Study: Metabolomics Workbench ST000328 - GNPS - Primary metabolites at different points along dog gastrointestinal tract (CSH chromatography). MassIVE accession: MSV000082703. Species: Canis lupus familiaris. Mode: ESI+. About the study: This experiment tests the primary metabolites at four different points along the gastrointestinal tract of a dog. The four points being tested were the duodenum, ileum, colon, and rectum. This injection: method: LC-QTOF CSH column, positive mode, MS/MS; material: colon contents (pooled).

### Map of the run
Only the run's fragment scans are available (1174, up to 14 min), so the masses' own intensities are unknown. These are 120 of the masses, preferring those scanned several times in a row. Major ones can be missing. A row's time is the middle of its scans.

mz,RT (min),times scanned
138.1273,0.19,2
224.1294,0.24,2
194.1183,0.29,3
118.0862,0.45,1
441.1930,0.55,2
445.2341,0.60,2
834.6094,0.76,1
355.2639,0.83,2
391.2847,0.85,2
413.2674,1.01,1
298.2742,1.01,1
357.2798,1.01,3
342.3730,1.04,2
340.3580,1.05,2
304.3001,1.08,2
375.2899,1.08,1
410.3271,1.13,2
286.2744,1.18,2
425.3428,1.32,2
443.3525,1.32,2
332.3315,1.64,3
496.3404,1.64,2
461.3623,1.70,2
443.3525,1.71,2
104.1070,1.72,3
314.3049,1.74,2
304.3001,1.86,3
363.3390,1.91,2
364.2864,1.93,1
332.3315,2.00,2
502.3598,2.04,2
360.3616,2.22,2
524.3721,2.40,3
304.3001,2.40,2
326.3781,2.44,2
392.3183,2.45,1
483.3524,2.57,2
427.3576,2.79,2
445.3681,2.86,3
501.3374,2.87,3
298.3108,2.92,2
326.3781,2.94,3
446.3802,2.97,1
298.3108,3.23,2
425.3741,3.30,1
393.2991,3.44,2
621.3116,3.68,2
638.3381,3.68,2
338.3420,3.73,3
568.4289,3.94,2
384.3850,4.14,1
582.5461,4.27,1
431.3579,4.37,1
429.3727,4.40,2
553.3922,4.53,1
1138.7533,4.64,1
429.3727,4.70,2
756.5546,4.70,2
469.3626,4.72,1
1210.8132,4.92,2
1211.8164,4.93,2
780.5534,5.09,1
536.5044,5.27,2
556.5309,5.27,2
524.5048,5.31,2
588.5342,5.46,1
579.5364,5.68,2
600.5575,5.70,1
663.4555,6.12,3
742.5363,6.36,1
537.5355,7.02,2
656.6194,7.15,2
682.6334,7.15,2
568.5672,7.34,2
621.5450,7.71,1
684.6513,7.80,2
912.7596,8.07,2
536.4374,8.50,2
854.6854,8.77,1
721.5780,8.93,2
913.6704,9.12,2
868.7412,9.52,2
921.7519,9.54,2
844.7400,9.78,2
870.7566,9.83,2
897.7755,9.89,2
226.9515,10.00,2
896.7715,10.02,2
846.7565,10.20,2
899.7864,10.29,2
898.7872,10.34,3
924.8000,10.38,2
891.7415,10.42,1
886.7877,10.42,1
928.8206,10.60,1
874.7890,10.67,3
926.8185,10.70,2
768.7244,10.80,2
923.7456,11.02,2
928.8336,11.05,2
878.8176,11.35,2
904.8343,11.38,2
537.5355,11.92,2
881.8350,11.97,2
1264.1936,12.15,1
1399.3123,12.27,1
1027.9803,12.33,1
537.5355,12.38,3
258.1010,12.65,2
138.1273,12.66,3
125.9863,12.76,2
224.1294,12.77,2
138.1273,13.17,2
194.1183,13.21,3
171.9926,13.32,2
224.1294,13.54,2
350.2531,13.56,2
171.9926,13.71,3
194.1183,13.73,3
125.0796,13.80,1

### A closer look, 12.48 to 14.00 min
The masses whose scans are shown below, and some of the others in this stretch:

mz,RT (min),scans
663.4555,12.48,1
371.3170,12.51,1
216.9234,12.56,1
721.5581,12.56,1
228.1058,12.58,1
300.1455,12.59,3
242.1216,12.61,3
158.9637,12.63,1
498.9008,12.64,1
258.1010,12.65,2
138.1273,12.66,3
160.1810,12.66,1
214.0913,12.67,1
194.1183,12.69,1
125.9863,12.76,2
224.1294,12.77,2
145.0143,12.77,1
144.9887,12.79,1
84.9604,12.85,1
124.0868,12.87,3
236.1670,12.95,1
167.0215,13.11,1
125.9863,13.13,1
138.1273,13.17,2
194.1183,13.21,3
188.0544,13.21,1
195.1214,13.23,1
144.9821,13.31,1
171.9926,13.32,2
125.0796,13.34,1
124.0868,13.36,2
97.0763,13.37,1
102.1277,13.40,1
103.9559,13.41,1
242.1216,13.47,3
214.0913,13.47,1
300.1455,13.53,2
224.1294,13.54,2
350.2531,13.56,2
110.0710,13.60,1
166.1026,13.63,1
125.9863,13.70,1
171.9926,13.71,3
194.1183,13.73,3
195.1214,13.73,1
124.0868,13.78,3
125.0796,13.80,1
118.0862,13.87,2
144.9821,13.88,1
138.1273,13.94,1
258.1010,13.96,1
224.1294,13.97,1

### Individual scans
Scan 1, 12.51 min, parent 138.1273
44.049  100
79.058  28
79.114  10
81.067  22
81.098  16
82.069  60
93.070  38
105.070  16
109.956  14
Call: Tentative composition C9H16N+. Some main peaks are unassigned, so the spectrum may be mixed.

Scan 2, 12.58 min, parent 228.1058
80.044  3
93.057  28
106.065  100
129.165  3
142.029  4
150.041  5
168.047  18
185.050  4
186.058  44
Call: Likely formula C11H17NO2S ([M+H]+, ion C11H18NO2S+). Estimated probability 0.75.
Ranked candidates for C11H17NO2S [M+H]+:
  N-(2-propan-2-ylsulfonylethyl)aniline, CC(C)S(=O)(=O)CCNc1ccccc1 12%
  something else 88%

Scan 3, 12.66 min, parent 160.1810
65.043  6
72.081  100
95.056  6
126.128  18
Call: Composition C8H22N3+; not identified further. Estimated probability 1.00. Class: Organonitrogen compounds.

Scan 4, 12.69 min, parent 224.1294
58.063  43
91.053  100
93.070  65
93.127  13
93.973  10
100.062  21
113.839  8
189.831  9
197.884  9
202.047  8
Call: Tentative composition C12H18NO3+. Estimated probability 0.71.

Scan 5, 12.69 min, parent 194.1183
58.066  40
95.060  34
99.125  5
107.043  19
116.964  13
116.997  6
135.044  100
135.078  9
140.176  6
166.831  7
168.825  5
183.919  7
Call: Neutral losses: C3H9N to 135.044. Composition C11H16NO2+; not identified further.

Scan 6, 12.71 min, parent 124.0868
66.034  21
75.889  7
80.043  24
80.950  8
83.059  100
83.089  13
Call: Tentative composition C6H10N3+. A better scan would help confirm this. Some main peaks are unassigned, so the spectrum may be mixed.

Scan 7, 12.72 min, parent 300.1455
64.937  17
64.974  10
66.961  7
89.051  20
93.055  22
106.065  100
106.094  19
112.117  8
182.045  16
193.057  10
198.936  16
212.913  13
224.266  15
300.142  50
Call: By mass alone: 106.065 C7H8N+, 93.055 C3H9O3+. Candidate ion formulas, none certain: C14H22NO6+, score 0.15. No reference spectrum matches.

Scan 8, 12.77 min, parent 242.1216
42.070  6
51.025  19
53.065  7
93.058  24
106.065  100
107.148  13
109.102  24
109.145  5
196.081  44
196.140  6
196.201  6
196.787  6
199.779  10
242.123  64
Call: By mass alone: 109.102 C8H13+, 106.065 C7H8N+. No formula scored well. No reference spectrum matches.

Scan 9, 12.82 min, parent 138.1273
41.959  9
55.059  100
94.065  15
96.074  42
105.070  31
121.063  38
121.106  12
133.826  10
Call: By mass alone: 94.065 C6H8N+. No formula scored well. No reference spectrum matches.

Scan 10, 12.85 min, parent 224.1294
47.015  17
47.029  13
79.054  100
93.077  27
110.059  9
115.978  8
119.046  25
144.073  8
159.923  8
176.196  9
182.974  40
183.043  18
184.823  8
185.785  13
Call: Tentative composition C12H18NO3+. A better scan would help confirm this. Some main peaks are unassigned, so the spectrum may be mixed.

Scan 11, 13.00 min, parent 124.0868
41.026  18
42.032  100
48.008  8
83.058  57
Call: Composition C6H10N3+; not identified further. A better scan would help confirm this. Some main peaks are unassigned, so the spectrum may be mixed.

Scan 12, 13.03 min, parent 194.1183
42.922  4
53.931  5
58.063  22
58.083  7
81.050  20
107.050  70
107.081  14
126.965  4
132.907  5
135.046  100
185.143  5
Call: Tentative composition C11H16NO2+. A better scan would help confirm this. Some main peaks are unassigned, so the spectrum may be mixed.

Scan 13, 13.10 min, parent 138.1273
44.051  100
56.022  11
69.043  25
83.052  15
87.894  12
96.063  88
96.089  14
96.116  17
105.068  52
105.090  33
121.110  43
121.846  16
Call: Neutral losses: C2H2O to 96.116. No formula scored well. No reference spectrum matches.

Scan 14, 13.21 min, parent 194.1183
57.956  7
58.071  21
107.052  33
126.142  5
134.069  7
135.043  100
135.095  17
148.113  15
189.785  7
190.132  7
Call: Neutral losses: CH2O2 to 148.113. Composition C11H16NO2+; not identified further. A better scan would help confirm this. Estimated probability 0.94.

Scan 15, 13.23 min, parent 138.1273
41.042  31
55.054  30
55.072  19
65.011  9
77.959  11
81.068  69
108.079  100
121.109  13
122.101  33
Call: Tentative composition C9H16N+. Some main peaks are unassigned, so the spectrum may be mixed.

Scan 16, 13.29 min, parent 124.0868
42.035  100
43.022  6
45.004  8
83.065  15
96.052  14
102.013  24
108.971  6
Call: Likely formula C6H9N3 ([M+H]+, ion C6H10N3+). A better scan would help confirm this. Estimated probability 0.92.
Ranked candidates for C6H9N3 [M+H]+:
  2,4,6-trimethyl-1,3,5-triazine, Cc1nc(C)nc(C)n1 14%
  Cyanomethine, Cc1cc(N)nc(C)n1 8%
  2,5-dimethylpyrimidin-4-amine, Cc1ncc(C)c(N)n1 3%
  something else 75%

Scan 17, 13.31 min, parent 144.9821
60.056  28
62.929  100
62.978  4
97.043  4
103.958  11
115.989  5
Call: Likely inorganic or metal-containing ion. Estimated probability 0.80.

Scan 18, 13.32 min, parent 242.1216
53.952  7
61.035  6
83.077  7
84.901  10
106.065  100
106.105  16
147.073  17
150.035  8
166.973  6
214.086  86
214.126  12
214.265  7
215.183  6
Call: Neutral losses: CO to 214.126. By mass alone: 106.065 C7H8N+. No formula scored well. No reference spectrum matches.

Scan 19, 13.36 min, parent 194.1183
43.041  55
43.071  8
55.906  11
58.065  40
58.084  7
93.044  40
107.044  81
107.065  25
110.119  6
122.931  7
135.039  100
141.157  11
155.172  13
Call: Likely formula C11H15NO2 ([M+H]+, ion C11H16NO2+). Some main peaks are unassigned, so the spectrum may be mixed.

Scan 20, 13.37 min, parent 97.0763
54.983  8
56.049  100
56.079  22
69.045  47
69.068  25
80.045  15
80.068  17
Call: Neutral losses: C2H4 to 69.045. Tentative composition C5H9N2+. A better scan would help confirm this. Estimated probability 0.82.

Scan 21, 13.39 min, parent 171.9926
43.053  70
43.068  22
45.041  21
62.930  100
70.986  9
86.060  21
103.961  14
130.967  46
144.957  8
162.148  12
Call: No formula scored well. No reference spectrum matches.

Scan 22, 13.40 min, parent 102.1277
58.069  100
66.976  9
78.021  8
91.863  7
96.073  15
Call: Composition C6H16N+; not identified further. Some main peaks are unassigned, so the spectrum may be mixed.

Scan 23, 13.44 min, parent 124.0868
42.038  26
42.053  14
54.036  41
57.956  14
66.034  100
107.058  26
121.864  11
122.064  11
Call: Likely formula C6H9N3 ([M+H]+, ion C6H10N3+).

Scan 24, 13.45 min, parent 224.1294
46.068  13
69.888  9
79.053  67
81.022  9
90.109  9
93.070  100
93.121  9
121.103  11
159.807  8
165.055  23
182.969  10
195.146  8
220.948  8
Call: Neutral losses: C3H9N to 165.055. Tentative composition C12H18NO3+. Estimated probability 0.74.

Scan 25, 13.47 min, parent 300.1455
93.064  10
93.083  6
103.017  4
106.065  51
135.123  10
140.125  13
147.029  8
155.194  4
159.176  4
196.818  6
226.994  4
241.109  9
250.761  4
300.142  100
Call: By mass alone: 106.065 C7H8N+. No formula scored well. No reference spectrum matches.

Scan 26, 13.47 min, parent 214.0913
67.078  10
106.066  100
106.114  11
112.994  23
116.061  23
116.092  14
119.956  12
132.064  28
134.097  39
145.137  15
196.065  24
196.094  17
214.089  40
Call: By mass alone: 134.097 C9H12N+, 106.066 C7H8N+. No formula scored well. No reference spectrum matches.

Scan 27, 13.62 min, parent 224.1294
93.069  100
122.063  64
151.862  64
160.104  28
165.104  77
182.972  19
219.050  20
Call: Tentative composition C12H18NO3+. A better scan would help confirm this. Some main peaks are unassigned, so the spectrum may be mixed.

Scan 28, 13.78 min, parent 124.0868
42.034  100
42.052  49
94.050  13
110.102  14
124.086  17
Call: Likely formula C6H9N3 ([M+H]+, ion C6H10N3+). Estimated probability 0.77.
Ranked candidates for C6H9N3 [M+H]+:
  3,3'-Iminobispropanenitrile, N#CCCNCCC#N 27%
  Ampyzine, CN(C)c1cnccn1 4%
  benzene-1,3,5-triamine, Nc1cc(N)cc(N)c1 4%
  something else 65%

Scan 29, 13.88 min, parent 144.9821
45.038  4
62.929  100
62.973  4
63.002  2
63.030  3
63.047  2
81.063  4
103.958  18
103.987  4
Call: Likely inorganic or metal-containing ion. A better scan would help confirm this. Estimated probability 0.59.

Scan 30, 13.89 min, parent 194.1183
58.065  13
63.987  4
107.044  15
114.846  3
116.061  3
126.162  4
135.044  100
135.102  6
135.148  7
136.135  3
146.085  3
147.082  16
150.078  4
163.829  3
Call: Likely formula C11H15NO2 ([M+H]+, ion C11H16NO2+). Estimated probability 0.98.
Ranked candidates for C11H15NO2 [M+H]+:
  pentyl pyridine-4-carboxylate, CCCCCOC(=O)c1ccncc1 13%
  1,3-Benzodioxolylbutanamine, CCC(N)Cc1ccc2c(c1)OCO2 4%
  something else 83%

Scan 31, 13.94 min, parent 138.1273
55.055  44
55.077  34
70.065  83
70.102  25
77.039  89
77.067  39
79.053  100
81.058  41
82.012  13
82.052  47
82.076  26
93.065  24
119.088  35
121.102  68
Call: Neutral losses: C3H9N to 79.053, C5H8 to 70.065. Tentative composition C9H16N+.

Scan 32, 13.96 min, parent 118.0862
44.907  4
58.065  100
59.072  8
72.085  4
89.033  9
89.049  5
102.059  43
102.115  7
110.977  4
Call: Composition C5H12NO2+; not identified further. Estimated probability 1.00.

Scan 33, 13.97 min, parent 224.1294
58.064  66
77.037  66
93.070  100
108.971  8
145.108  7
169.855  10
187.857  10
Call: By mass alone: 93.070 C7H9+, 58.064 C3H8N+. No formula scored well. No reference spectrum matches.

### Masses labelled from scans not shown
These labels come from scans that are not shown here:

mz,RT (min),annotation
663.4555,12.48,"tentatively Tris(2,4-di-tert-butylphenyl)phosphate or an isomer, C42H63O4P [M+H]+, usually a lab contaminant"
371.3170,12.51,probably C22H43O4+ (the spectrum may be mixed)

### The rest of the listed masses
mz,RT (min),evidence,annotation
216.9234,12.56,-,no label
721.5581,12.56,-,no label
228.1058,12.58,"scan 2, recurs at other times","probably C11H17NO2S [M+H]+ (perhaps background, or a peak's tail)"
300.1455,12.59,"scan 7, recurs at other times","no label (perhaps background, or a peak's tail)"
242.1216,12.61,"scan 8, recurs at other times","no label (perhaps background, or a peak's tail)"
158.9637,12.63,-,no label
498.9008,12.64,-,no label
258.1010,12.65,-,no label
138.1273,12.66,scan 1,tentatively C9H16N+ (the spectrum may be mixed)
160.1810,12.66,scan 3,C8H22N3+
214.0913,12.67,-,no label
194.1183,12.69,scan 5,probably C11H16NO2+
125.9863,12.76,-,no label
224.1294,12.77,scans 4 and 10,tentatively C12H18NO3+
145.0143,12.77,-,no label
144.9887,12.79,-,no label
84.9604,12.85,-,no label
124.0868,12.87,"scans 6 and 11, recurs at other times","tentatively C6H10N3+ (the spectrum may be mixed) (perhaps background, or a peak's tail)"
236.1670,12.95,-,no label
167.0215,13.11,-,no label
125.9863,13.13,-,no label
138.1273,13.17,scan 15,tentatively C9H16N+ (the spectrum may be mixed)
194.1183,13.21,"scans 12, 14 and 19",probably C11H15NO2 [M+H]+ (the spectrum may be mixed)
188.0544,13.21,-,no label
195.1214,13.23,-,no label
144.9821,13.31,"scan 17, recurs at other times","probably an inorganic or metal-containing ion (perhaps background, or a peak's tail)"
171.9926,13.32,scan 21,no label
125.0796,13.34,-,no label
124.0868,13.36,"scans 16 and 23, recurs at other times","probably C6H9N3 [M+H]+ (perhaps background, or a peak's tail)"
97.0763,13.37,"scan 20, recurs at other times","tentatively C5H9N2+ (perhaps background, or a peak's tail)"
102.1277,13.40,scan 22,probably C6H16N+ (the spectrum may be mixed)
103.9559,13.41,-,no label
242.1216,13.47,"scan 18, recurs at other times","no label (perhaps background, or a peak's tail)"
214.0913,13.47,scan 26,no label
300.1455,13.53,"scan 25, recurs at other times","no label (perhaps background, or a peak's tail)"
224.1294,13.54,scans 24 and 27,tentatively C12H18NO3+
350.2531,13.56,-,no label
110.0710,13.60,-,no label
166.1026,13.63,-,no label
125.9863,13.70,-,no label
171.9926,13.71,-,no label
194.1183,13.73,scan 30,probably C11H15NO2 [M+H]+
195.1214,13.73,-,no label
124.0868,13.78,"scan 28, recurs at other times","probably C6H9N3 [M+H]+ (perhaps background, or a peak's tail)"
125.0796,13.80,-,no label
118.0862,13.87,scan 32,C5H12NO2+
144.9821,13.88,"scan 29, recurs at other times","probably an inorganic or metal-containing ion (perhaps background, or a peak's tail)"
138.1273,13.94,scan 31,tentatively C9H16N+
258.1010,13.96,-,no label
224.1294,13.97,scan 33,no label